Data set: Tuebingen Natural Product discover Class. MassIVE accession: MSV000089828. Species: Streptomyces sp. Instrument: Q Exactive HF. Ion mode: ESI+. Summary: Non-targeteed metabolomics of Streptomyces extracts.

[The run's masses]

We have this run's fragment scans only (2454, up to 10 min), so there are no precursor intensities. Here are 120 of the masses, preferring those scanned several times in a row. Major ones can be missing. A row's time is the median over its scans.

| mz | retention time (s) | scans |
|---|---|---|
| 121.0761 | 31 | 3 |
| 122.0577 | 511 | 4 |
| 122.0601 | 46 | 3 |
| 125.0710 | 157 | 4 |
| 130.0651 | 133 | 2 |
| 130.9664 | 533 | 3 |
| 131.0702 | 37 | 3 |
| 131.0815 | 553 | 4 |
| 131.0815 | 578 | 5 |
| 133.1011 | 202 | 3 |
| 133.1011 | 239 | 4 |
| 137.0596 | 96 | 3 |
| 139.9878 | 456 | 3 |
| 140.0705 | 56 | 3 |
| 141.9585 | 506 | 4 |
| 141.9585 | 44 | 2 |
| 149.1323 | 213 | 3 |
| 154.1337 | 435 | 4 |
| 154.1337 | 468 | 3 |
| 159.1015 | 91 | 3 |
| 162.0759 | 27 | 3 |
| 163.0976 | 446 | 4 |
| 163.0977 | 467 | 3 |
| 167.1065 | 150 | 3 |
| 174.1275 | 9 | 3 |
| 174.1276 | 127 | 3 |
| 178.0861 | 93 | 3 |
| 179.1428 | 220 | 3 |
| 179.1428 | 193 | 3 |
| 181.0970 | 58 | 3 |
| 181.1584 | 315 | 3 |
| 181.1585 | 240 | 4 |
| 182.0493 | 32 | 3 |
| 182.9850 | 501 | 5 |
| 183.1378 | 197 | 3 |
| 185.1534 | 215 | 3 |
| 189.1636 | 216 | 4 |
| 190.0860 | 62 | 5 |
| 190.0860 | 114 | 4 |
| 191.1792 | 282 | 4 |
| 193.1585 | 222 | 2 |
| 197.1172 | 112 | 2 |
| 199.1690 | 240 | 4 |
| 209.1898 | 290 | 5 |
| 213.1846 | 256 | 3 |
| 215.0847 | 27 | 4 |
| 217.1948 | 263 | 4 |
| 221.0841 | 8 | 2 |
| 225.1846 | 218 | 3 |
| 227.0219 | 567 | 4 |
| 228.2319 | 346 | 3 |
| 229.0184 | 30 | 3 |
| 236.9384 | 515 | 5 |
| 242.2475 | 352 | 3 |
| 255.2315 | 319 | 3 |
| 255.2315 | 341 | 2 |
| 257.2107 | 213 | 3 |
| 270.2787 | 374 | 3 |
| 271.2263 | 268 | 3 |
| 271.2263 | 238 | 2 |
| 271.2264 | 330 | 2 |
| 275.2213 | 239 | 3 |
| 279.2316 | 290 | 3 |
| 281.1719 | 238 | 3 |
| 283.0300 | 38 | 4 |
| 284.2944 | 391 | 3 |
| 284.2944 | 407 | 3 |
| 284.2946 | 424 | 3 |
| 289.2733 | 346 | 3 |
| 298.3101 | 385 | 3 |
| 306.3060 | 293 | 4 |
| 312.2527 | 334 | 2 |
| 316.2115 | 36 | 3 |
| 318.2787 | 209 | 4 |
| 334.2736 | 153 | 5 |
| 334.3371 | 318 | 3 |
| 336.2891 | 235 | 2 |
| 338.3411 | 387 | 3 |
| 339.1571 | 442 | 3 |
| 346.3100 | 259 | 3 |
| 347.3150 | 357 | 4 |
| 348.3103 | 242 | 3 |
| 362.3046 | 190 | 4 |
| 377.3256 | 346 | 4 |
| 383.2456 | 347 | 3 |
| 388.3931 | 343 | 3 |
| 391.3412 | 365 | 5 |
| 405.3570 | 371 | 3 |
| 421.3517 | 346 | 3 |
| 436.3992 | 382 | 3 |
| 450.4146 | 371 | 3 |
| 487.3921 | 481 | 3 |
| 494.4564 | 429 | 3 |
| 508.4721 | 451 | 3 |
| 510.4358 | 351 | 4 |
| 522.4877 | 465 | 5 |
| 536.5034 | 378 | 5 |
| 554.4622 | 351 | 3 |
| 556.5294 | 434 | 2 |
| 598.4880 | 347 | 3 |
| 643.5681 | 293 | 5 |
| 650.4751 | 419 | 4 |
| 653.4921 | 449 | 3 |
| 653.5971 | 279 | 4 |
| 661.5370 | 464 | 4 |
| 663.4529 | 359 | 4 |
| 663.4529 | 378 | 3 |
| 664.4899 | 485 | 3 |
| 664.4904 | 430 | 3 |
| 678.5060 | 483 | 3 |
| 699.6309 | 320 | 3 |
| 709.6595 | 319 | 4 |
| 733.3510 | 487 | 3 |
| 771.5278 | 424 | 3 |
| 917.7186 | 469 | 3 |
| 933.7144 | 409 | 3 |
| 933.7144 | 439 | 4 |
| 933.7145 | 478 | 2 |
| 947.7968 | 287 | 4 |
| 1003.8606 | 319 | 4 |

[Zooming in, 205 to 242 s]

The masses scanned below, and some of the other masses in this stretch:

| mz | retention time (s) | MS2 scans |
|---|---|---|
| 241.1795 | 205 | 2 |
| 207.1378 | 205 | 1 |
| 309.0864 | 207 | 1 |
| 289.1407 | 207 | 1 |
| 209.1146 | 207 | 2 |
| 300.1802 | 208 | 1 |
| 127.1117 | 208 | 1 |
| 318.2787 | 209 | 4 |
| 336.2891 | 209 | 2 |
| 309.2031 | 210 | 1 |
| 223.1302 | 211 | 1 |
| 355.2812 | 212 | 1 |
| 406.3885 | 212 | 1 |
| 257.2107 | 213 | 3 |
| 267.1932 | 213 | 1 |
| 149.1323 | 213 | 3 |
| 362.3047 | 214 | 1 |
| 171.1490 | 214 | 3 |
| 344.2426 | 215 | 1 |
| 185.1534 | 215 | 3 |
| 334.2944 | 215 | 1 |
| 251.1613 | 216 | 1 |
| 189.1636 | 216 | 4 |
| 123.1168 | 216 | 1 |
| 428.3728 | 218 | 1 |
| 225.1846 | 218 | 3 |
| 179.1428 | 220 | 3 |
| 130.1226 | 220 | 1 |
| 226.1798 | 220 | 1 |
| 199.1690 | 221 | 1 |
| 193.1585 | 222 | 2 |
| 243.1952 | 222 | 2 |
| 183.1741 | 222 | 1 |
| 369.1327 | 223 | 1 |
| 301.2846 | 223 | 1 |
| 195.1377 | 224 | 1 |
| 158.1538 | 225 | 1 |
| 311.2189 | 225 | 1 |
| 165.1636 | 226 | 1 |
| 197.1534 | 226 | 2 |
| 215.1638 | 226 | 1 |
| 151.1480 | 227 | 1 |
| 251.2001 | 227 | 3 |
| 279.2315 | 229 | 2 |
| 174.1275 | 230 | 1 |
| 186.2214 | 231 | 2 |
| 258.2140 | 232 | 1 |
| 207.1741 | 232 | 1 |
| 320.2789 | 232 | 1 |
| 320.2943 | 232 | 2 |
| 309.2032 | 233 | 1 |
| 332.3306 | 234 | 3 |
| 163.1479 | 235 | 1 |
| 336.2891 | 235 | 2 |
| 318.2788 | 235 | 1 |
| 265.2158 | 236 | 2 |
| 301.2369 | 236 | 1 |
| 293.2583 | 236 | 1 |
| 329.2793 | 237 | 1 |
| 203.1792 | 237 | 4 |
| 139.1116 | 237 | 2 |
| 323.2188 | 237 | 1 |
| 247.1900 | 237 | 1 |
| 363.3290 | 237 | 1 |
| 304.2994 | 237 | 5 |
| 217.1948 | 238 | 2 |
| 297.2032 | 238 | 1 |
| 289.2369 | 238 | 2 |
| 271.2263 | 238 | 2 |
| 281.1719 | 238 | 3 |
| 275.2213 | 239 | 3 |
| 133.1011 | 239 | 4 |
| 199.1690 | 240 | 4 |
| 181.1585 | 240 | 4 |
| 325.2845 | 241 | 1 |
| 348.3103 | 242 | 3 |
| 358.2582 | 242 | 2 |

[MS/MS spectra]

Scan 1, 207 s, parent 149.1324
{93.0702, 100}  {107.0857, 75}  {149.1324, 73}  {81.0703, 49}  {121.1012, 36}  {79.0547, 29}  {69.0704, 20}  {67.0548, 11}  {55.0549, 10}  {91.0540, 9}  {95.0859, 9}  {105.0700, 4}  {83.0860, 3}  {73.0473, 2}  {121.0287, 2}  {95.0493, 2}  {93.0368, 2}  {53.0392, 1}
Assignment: Ion formula C11H17+; adduct and structure open. Possibly formed in the source. Estimated probability 1.00.
Fragment ions: 55.0549: C4H7+; 67.0548: C5H7+; 69.0704: C5H9+; 79.0547: C6H7+; 81.0703: C6H9+; 91.0540: C7H7+; 93.0702: C7H9+; 95.0859: C7H11+; 107.0857: C8H11+; 121.1012: C9H13+; 149.1324: C11H17+ precursor

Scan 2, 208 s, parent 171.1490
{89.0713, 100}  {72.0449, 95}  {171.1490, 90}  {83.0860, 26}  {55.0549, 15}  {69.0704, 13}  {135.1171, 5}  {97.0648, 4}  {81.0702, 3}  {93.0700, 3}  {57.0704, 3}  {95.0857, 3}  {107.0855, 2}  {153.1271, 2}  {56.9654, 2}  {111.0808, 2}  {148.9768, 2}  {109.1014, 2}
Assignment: C9H19N2O+; most likely C9H18N2O as [M+H]+. No structure assigned. Estimated probability 0.91.
Fragment ions: 55.0549: C4H7+; 69.0704: C5H9+; 72.0449: C3H6NO+; 83.0860: C6H11+; 89.0713: C3H9N2O+; 171.1490: C9H19N2O+ precursor
Structure candidates for C9H18N2O [M+H]+, most likely first: 3-Cyclohexyl-1,1-dimethylurea, CN(C)C(=O)NC1CCCCC1: 25%; something else: 75%

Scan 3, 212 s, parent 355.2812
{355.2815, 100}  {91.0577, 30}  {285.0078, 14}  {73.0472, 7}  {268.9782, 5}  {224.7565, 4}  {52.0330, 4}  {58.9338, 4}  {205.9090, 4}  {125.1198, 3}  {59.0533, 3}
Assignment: Reads as siloxane background ion. Estimated probability 0.95.

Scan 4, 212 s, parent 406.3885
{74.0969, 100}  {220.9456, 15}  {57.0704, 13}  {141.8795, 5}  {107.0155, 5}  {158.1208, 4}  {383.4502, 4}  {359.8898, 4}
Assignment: By mass alone: 74.0969 C4H12N+, 57.0704 C4H9+. No confident formula. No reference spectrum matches.

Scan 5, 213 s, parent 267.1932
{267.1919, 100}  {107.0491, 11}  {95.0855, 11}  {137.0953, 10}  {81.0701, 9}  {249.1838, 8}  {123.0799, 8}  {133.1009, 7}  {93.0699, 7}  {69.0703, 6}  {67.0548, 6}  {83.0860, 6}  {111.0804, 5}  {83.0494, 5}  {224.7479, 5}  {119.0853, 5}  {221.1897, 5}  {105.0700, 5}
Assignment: Precursor loses H2O to 249.1838. By mass alone: 83.0860 C6H11+, 69.0703 C5H9+, 67.0548 C5H7+. No confident formula. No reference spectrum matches.

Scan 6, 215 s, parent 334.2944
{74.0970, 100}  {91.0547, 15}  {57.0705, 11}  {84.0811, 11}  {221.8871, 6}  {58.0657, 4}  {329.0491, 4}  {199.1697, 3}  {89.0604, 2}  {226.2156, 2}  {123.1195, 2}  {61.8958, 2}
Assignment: Ion formula probably C18H40NO4+. Estimated probability 0.70.
Fragment ions: 57.0705: C4H9+; 91.0547: C7H7+

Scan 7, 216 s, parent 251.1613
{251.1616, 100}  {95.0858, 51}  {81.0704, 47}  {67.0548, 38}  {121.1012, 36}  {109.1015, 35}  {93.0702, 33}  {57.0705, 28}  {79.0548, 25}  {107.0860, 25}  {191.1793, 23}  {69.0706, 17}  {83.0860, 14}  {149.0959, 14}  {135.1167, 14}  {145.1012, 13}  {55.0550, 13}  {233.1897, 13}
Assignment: Ion formula probably C13H24NaO3+. Estimated probability 0.59.
Fragment ions: 55.0550: C4H7+; 57.0705: C4H9+; 67.0548: C5H7+; 69.0706: C5H9+; 79.0548: C6H7+; 81.0704: C6H9+; 83.0860: C6H11+; 93.0702: C7H9+; 95.0858: C7H11+; 107.0860: C8H11+; 109.1015: C8H13+; 121.1012: C9H13+; 135.1167: C10H15+; 145.1012: C11H13+; 149.0959: C10H13O+; 251.1616: C13H24NaO3+ precursor

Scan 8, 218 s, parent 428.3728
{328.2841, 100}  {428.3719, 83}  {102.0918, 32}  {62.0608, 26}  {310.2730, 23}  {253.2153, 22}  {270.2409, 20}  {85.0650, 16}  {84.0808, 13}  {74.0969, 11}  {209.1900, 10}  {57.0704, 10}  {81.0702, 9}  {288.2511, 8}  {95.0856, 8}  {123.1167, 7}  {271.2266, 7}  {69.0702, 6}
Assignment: Ion formula C25H50NO4+; adduct and structure open.

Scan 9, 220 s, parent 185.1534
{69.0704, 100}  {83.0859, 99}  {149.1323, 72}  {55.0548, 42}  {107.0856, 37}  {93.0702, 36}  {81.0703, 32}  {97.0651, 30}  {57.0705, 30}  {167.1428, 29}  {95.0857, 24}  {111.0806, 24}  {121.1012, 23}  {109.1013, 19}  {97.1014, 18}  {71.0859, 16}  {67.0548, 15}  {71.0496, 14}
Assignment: [M+H]+ of C11H20O2; probably delta-Undecalactone, CCCCCCC1CCCC(=O)O1 or a near isomer. Estimated probability 0.80.
Fragment ions: 55.0548: C4H7+; 57.0705: C4H9+; 67.0548: C5H7+; 69.0704: C5H9+; 71.0496: C4H7O+; 71.0859: C5H11+; 81.0703: C6H9+; 83.0859: C6H11+; 93.0702: C7H9+; 95.0857: C7H11+; 97.0651: C6H9O+; 97.1014: C7H13+; 107.0856: C8H11+; 109.1013: C8H13+; 111.0806: C7H11O+; 121.1012: C9H13+; 149.1323: C11H17+; 167.1428: C11H19O+
Structure candidates, most likely first: delta-Undecalactone, CCCCCCC1CCCC(=O)O1 as [M+H]+: 22%; 11-hydroxyundecanoic acid, O=C(O)CCCCCCCCCCO as [M+H-H2O]+: 6%; CCCCCCC1(C)CCC(=O)O1 as [M+H]+: 4%; something else: 68%

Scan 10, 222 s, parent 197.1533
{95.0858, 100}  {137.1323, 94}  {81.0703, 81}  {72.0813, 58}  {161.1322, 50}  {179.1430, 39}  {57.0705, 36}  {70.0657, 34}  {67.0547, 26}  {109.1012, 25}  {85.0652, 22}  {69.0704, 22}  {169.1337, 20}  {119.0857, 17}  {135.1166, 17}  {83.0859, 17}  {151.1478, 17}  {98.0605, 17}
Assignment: Precursor loses H2O to 179.1430, 2 H2O to 161.1322, CH2O2 to 151.1478, C2H4O2 to 137.1323. By mass alone: 169.1337 C9H17N2O+, 137.1323 C10H17+, 135.1166 C10H15+, 109.1012 C8H13+, 95.0858 C7H11+, 85.0652 C5H9O+, 83.0859 C6H11+, 81.0703 C6H9+, 69.0704 C5H9+, 67.0547 C5H7+. No confident formula. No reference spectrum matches.

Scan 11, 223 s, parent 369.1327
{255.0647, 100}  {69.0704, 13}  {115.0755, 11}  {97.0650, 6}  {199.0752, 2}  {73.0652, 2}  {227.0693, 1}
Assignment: C21H21O6+; most likely C21H20O6 as [M+H]+. No structure assigned.

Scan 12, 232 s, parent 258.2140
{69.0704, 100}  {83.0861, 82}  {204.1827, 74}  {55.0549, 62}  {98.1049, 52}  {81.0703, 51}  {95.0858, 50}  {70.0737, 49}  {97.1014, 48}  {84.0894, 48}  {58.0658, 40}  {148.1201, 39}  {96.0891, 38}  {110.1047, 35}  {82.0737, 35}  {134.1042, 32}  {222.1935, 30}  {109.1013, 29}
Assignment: Precursor loses 2 H2O to 222.1935, 3 H2O to 204.1827. No confident formula. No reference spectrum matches.

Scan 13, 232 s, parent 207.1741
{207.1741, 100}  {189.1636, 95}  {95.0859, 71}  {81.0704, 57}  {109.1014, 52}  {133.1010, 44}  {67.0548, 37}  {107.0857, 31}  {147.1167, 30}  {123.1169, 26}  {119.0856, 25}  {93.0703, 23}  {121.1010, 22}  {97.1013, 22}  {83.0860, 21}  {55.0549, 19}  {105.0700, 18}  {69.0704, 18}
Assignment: Ion formula C14H23O+; adduct and structure open. Estimated probability 1.00.
Fragment ions: 55.0549: C4H7+; 67.0548: C5H7+; 69.0704: C5H9+; 81.0704: C6H9+; 83.0860: C6H11+; 93.0703: C7H9+; 95.0859: C7H11+; 97.1013: C7H13+; 105.0700: C8H9+; 107.0857: C8H11+; 109.1014: C8H13+; 119.0856: C9H11+; 121.1010: C9H13+; 123.1169: C9H15+; 133.1010: C10H13+; 147.1167: C11H15+; 189.1636: C14H21+; 207.1741: C14H23O+ precursor

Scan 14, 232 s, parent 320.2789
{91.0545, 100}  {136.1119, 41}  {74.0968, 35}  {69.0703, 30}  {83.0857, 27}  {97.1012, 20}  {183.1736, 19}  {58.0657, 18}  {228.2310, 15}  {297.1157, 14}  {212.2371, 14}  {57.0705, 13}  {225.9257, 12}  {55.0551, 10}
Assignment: Ranked ion formulas (unconfirmed): C17H38NO4+ 0.77. Assuming C17H38NO4+: fragments: 212.2371 C14H30N+, 97.1012 C7H13+, 91.0545 C7H7+, 83.0857 C6H11+, 69.0703 C5H9+, 57.0705 C4H9+, 55.0551 C4H7+. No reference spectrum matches.

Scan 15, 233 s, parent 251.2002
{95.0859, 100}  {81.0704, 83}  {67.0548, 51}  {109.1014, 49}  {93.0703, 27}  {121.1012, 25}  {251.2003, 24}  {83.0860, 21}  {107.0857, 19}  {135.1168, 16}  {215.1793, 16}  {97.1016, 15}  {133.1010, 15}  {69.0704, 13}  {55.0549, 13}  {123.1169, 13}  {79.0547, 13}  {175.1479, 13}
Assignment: Ion formula C16H27O2+; adduct and structure open. Estimated probability 1.00. Class: Fatty Acyls.
Fragment ions: 55.0549: C4H7+; 67.0548: C5H7+; 69.0704: C5H9+; 79.0547: C6H7+; 81.0704: C6H9+; 83.0860: C6H11+; 93.0703: C7H9+; 95.0859: C7H11+; 97.1016: C7H13+; 107.0857: C8H11+; 109.1014: C8H13+; 121.1012: C9H13+; 123.1169: C9H15+; 133.1010: C10H13+; 135.1168: C10H15+; 175.1479: C13H19+; 215.1793: C16H23+; 251.2003: C16H27O2+ precursor

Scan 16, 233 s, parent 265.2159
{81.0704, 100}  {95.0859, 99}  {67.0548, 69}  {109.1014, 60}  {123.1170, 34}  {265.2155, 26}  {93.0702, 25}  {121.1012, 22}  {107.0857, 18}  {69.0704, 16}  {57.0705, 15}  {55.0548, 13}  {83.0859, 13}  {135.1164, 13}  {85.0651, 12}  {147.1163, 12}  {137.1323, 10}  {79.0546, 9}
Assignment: Ion formula C17H29O2+; adduct and structure open. Estimated probability 1.00.
Fragment ions: 55.0548: C4H7+; 57.0705: C4H9+; 67.0548: C5H7+; 69.0704: C5H9+; 79.0546: C6H7+; 81.0704: C6H9+; 83.0859: C6H11+; 85.0651: C5H9O+; 93.0702: C7H9+; 95.0859: C7H11+; 107.0857: C8H11+; 109.1014: C8H13+; 121.1012: C9H13+; 123.1170: C9H15+; 135.1164: C10H15+; 137.1323: C10H17+; 147.1163: C11H15+; 265.2155: C17H29O2+ precursor

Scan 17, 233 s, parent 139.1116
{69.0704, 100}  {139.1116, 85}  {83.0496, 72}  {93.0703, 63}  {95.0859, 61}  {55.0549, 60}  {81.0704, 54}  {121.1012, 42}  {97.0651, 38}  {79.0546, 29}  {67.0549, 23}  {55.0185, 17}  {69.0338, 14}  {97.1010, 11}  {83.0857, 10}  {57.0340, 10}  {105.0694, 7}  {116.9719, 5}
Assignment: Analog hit: Perillaldehyde | C=C(C)C1CC=C(C=O)CC1 | [M+H]+ | delta -12.0000 | -C. Likely C9H14O, observed as [M+H]+. The scaffold is a hypothesis.
Fragment ions: 55.0185: C3H3O+; 55.0549: C4H7+; 57.0340: C3H5O+; 67.0549: C5H7+; 69.0338: C4H5O+; 69.0704: C5H9+; 79.0546: C6H7+; 81.0704: C6H9+; 83.0496: C5H7O+; 83.0857: C6H11+; 93.0703: C7H9+; 95.0859: C7H11+; 97.0651: C6H9O+; 97.1010: C7H13+; 105.0694: C8H9+; 121.1012: C9H13+; 139.1116: C9H15O+ precursor

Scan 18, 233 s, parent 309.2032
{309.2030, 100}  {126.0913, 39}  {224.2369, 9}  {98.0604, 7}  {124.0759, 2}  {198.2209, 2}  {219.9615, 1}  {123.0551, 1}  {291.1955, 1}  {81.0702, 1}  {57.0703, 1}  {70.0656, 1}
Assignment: By mass alone: 98.0604 C5H8NO+. No confident formula. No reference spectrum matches.

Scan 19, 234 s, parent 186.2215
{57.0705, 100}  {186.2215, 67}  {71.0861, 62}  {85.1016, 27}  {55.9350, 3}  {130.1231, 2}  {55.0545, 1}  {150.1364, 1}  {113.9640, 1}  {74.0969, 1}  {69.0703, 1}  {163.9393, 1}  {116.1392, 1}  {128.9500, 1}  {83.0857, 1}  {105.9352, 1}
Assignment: Ion formula C12H28N+; adduct and structure open. Estimated probability 1.00. Class: Organonitrogen compounds.
Fragment ions: 57.0705: C4H9+; 71.0861: C5H11+; 85.1016: C6H13+; 186.2215: C12H28N+ precursor

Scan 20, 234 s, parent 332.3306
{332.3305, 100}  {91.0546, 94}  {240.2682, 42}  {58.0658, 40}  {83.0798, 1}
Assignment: Benzyl-dimethyl-tetradecylammonium, CCCCCCCCCCCCCC[N+](C)(C)Cc1ccccc1 or a close isomer (C23H42N, [M]+). Estimated probability 0.97. Class: Benzene and substituted derivatives.
Fragment ions: 58.0658: C3H8N+; 91.0546: C7H7+; 240.2682: C16H34N+; 332.3305: C23H42N+ precursor

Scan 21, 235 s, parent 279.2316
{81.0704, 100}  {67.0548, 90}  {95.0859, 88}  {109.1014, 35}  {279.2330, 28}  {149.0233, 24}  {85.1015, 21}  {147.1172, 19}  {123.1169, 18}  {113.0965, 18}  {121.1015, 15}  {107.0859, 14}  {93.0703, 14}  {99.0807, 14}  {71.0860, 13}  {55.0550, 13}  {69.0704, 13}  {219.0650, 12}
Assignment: Ion formula C18H31O2+; adduct and structure open. Estimated probability 1.00. Class: Fatty Acyls.
Fragment ions: 55.0550: C4H7+; 67.0548: C5H7+; 69.0704: C5H9+; 71.0860: C5H11+; 81.0704: C6H9+; 85.1015: C6H13+; 93.0703: C7H9+; 95.0859: C7H11+; 99.0807: C6H11O+; 107.0859: C8H11+; 109.1014: C8H13+; 113.0965: C7H13O+; 121.1015: C9H13+; 123.1169: C9H15+; 147.1172: C11H15+; 279.2330: C18H31O2+ precursor

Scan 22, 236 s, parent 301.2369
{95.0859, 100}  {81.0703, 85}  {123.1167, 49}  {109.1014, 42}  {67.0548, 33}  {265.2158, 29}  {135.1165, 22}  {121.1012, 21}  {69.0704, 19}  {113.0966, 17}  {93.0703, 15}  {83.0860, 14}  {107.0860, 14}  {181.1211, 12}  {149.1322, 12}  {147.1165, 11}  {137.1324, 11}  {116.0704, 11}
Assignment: C17H33O4+; most likely C17H32O4 as [M+H]+. No structure assigned. Estimated probability 0.85.
Fragment ions: 67.0548: C5H7+; 69.0704: C5H9+; 81.0703: C6H9+; 83.0860: C6H11+; 93.0703: C7H9+; 95.0859: C7H11+; 107.0860: C8H11+; 109.1014: C8H13+; 113.0966: C7H13O+; 121.1012: C9H13+; 123.1167: C9H15+; 135.1165: C10H15+; 137.1324: C10H17+; 147.1165: C11H15+; 149.1322: C11H17+; 265.2158: C17H29O2+

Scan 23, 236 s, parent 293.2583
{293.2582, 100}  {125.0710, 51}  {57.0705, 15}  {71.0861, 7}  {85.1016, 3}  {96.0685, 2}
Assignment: Ion formula probably C18H33N2O+. Estimated probability 0.68.
Fragment ions: 57.0705: C4H9+; 71.0861: C5H11+; 85.1016: C6H13+; 125.0710: C6H9N2O+; 293.2582: C18H33N2O+ precursor

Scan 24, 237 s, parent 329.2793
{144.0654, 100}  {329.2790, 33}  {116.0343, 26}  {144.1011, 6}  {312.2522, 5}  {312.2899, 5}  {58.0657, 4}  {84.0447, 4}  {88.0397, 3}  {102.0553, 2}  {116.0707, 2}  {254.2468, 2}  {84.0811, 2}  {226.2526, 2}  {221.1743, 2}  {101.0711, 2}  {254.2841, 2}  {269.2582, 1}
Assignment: Tentatively CCCCCCCCCCCCCNC(CCC(N)=O)C(=O)O or a related isomer (C18H36N2O3, [M+H]+). Estimated probability 0.62. Class: Carboxylic acids and derivatives.
Fragment ions: 116.0343: C4H6NO3+; 144.0654: C6H10NO3+; 329.2790: C18H37N2O3+ precursor
Structure candidates for C18H36N2O3 [M+H]+, most likely first: CCCCCCCCCCCCCNC(CCC(N)=O)C(=O)O: 29%; CCCCCCCCCCCCCCNC(CC(N)=O)C(=O)O: 25%; something else: 46%

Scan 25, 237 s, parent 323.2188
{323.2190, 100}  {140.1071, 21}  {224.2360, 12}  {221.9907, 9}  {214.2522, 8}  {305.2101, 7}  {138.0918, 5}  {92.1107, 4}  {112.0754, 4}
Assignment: Elutes with scan 22, and together they fit one molecule, C17H32O4, as [M+H]+ there and [M+Na]+ here. The ion is then C17H32NaO4+.

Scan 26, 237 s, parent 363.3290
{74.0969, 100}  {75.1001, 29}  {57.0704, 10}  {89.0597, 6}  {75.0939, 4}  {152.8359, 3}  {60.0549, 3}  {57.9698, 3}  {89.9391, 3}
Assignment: By mass alone: 89.0597 C4H9O2+, 74.0969 C4H12N+, 57.0704 C4H9+. No confident formula. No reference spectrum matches.

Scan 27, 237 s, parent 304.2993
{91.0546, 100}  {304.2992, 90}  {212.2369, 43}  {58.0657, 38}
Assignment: Benzododecinium, CCCCCCCCCCCC[N+](C)(C)Cc1ccccc1 or a close isomer (C21H38N, [M]+). Estimated probability 0.97. Class: Benzene and substituted derivatives.
Fragment ions: 58.0657: C3H8N+; 91.0546: C7H7+; 212.2369: C14H30N+; 304.2992: C21H38N+ precursor

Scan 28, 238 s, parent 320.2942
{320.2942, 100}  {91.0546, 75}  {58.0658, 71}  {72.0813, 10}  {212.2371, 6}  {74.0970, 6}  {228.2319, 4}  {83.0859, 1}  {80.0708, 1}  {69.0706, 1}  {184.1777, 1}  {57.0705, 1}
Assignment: C21H38NO+; most likely C21H38NO as [M]+. No structure assigned. Estimated probability 0.93. Class: Benzene and substituted derivatives.
Fragment ions: 58.0658: C3H8N+; 72.0813: C4H10N+; 74.0970: C4H12N+; 91.0546: C7H7+; 212.2371: C14H30N+; 228.2319: C14H30NO+; 320.2942: C21H38NO+ precursor

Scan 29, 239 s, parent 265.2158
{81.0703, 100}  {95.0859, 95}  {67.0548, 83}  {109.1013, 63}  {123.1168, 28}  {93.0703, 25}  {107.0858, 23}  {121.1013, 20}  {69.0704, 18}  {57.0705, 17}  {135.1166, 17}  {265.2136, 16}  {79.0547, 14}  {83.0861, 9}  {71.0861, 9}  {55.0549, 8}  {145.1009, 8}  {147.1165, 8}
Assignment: Elutes with scan 22, and the two masses fit one molecule, C17H32O4, as [M+H]+ there and [M+H-2H2O]+ here. The ion is then C17H29O2+.
Fragment ions: 55.0549: C4H7+; 57.0705: C4H9+; 67.0548: C5H7+; 69.0704: C5H9+; 71.0861: C5H11+; 79.0547: C6H7+; 81.0703: C6H9+; 83.0861: C6H11+; 93.0703: C7H9+; 95.0859: C7H11+; 107.0858: C8H11+; 109.1013: C8H13+; 121.1013: C9H13+; 123.1168: C9H15+; 135.1166: C10H15+; 145.1009: C11H13+; 147.1165: C11H15+; 265.2136: C17H29O2+ precursor

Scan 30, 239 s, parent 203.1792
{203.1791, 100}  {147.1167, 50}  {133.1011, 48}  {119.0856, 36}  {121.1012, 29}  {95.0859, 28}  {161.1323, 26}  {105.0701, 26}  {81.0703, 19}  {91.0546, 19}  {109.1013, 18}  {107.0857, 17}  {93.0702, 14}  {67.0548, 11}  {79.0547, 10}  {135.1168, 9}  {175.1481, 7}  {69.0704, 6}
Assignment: Ion formula C15H23+; adduct and structure open. Estimated probability 1.00.
Fragment ions: 67.0548: C5H7+; 69.0704: C5H9+; 79.0547: C6H7+; 81.0703: C6H9+; 91.0546: C7H7+; 93.0702: C7H9+; 95.0859: C7H11+; 105.0701: C8H9+; 107.0857: C8H11+; 109.1013: C8H13+; 119.0856: C9H11+; 121.1012: C9H13+; 133.1011: C10H13+; 135.1168: C10H15+; 147.1167: C11H15+; 161.1323: C12H17+; 175.1481: C13H19+; 203.1791: C15H23+ precursor

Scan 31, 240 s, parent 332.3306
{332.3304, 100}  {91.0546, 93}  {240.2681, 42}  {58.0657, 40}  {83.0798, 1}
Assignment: Benzyl-dimethyl-tetradecylammonium, CCCCCCCCCCCCCC[N+](C)(C)Cc1ccccc1 or a close isomer (C23H42N, [M]+). Estimated probability 0.97. Class: Benzene and substituted derivatives.
Fragment ions: 58.0657: C3H8N+; 91.0546: C7H7+; 332.3304: C23H42N+ precursor

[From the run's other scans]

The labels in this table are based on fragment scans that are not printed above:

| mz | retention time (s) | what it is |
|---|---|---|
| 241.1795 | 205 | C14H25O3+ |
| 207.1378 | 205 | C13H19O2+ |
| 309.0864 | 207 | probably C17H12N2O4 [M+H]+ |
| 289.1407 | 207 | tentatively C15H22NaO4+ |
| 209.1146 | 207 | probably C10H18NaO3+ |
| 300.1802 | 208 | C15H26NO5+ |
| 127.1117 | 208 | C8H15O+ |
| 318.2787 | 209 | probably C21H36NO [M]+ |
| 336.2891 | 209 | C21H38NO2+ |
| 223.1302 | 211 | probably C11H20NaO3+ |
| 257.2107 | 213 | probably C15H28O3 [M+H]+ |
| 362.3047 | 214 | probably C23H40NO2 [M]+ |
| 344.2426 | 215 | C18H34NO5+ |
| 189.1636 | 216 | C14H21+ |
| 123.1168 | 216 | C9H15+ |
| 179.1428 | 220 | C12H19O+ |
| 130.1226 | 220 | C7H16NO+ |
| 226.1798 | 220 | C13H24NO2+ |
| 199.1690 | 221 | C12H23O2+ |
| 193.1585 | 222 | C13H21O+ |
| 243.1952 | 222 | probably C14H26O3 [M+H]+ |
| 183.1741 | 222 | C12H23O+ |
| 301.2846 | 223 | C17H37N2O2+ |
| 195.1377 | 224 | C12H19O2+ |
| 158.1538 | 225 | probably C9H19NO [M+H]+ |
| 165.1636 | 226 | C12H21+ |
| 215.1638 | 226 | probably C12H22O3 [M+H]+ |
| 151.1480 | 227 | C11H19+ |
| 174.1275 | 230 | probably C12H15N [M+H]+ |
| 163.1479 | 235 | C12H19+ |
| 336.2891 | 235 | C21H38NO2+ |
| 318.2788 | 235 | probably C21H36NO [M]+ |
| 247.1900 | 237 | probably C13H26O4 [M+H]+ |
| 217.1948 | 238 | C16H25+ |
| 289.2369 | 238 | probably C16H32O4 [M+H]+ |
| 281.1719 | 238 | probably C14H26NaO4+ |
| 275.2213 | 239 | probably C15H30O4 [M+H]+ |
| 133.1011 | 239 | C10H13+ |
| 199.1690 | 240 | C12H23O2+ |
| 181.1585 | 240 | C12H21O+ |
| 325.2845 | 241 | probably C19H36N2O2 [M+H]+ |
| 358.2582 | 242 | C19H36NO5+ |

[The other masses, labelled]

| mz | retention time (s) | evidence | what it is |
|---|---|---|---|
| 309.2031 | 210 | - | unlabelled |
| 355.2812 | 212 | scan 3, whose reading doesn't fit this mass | unlabelled |
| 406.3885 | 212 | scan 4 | unlabelled |
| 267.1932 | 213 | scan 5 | unlabelled |
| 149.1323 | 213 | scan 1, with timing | probably [M+H-2H2O]+ of the molecule that gives 185.1534 (likely delta-Undecalactone or an isomer) |
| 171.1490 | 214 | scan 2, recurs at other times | probably C9H18N2O [M+H]+ (perhaps background, or a peak's tail) |
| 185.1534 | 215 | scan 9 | likely delta-Undecalactone or an isomer, C11H20O2 [M+H]+ |
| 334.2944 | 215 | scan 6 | tentatively C18H40NO4+ |
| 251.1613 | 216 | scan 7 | tentatively C13H24NaO3+ |
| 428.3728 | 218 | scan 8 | probably C25H50NO4+ |
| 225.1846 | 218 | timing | probably [M+H-H2O]+ of the molecule that gives 243.1952 (C14H26O3) |
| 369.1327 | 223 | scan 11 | probably C21H20O6 [M+H]+ |
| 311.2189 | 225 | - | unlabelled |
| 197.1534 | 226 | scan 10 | unlabelled |
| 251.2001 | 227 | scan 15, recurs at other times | C16H27O2+ (perhaps background, or a peak's tail) |
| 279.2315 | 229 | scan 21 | C18H31O2+ |
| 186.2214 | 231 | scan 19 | C12H28N+ |
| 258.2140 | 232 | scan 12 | unlabelled |
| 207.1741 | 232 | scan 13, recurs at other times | C14H23O+ (perhaps background, or a peak's tail) |
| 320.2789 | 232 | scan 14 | unlabelled |
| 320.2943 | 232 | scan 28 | probably C21H38NO [M]+ |
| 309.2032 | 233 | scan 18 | unlabelled |
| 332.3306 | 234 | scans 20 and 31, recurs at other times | Benzyl-dimethyl-tetradecylammonium or an isomer, C23H42N [M]+, usually a lab contaminant (perhaps background, or a peak's tail) |
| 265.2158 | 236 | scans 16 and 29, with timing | probably [M+H-2H2O]+ of the molecule that gives 301.2369 (C17H32O4) |
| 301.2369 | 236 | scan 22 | probably C17H32O4 [M+H]+ |
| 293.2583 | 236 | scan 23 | tentatively C18H33N2O+ |
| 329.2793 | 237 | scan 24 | tentatively CCCCCCCCCCCCCNC(CCC(N)=O)C(=O)O or an isomer, C18H36N2O3 [M+H]+ |
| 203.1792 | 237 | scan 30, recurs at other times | C15H23+ (perhaps background, or a peak's tail) |
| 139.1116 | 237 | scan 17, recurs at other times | probably C9H14O [M+H]+ (perhaps background, or a peak's tail) |
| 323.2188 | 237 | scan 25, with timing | probably [M+Na]+ of the molecule that gives 301.2369 (C17H32O4) |
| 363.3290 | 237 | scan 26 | unlabelled |
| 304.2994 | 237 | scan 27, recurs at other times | Benzododecinium or an isomer, C21H38N [M]+, usually a lab contaminant (perhaps background, or a peak's tail) |
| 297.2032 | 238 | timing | probably [M+Na]+ of the molecule that gives 275.2213 (C15H30O4) |
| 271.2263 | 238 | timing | probably [M+H-H2O]+ of the molecule that gives 289.2369 (C16H32O4) |
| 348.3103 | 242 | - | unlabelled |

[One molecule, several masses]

- At 215 s, 2 masses probably come from one molecule, likely delta-Undecalactone or an isomer (C11H20O2): 185.1534 [M+H]+ and 149.1323 [M+H-2H2O]+.
- At 222 s, 2 masses probably come from one molecule, C14H26O3: 243.1952 [M+H]+ and 225.1846 [M+H-H2O]+.
- At 236 s, 3 masses probably come from one molecule, C17H32O4: 301.2369 [M+H]+, 323.2188 [M+Na]+ and 265.2158 [M+H-2H2O]+.
- At 238 s, 2 masses probably come from one molecule, C16H32O4: 289.2369 [M+H]+ and 271.2263 [M+H-H2O]+.
- At 239 s, 2 masses probably come from one molecule, C15H30O4: 275.2213 [M+H]+ and 297.2032 [M+Na]+.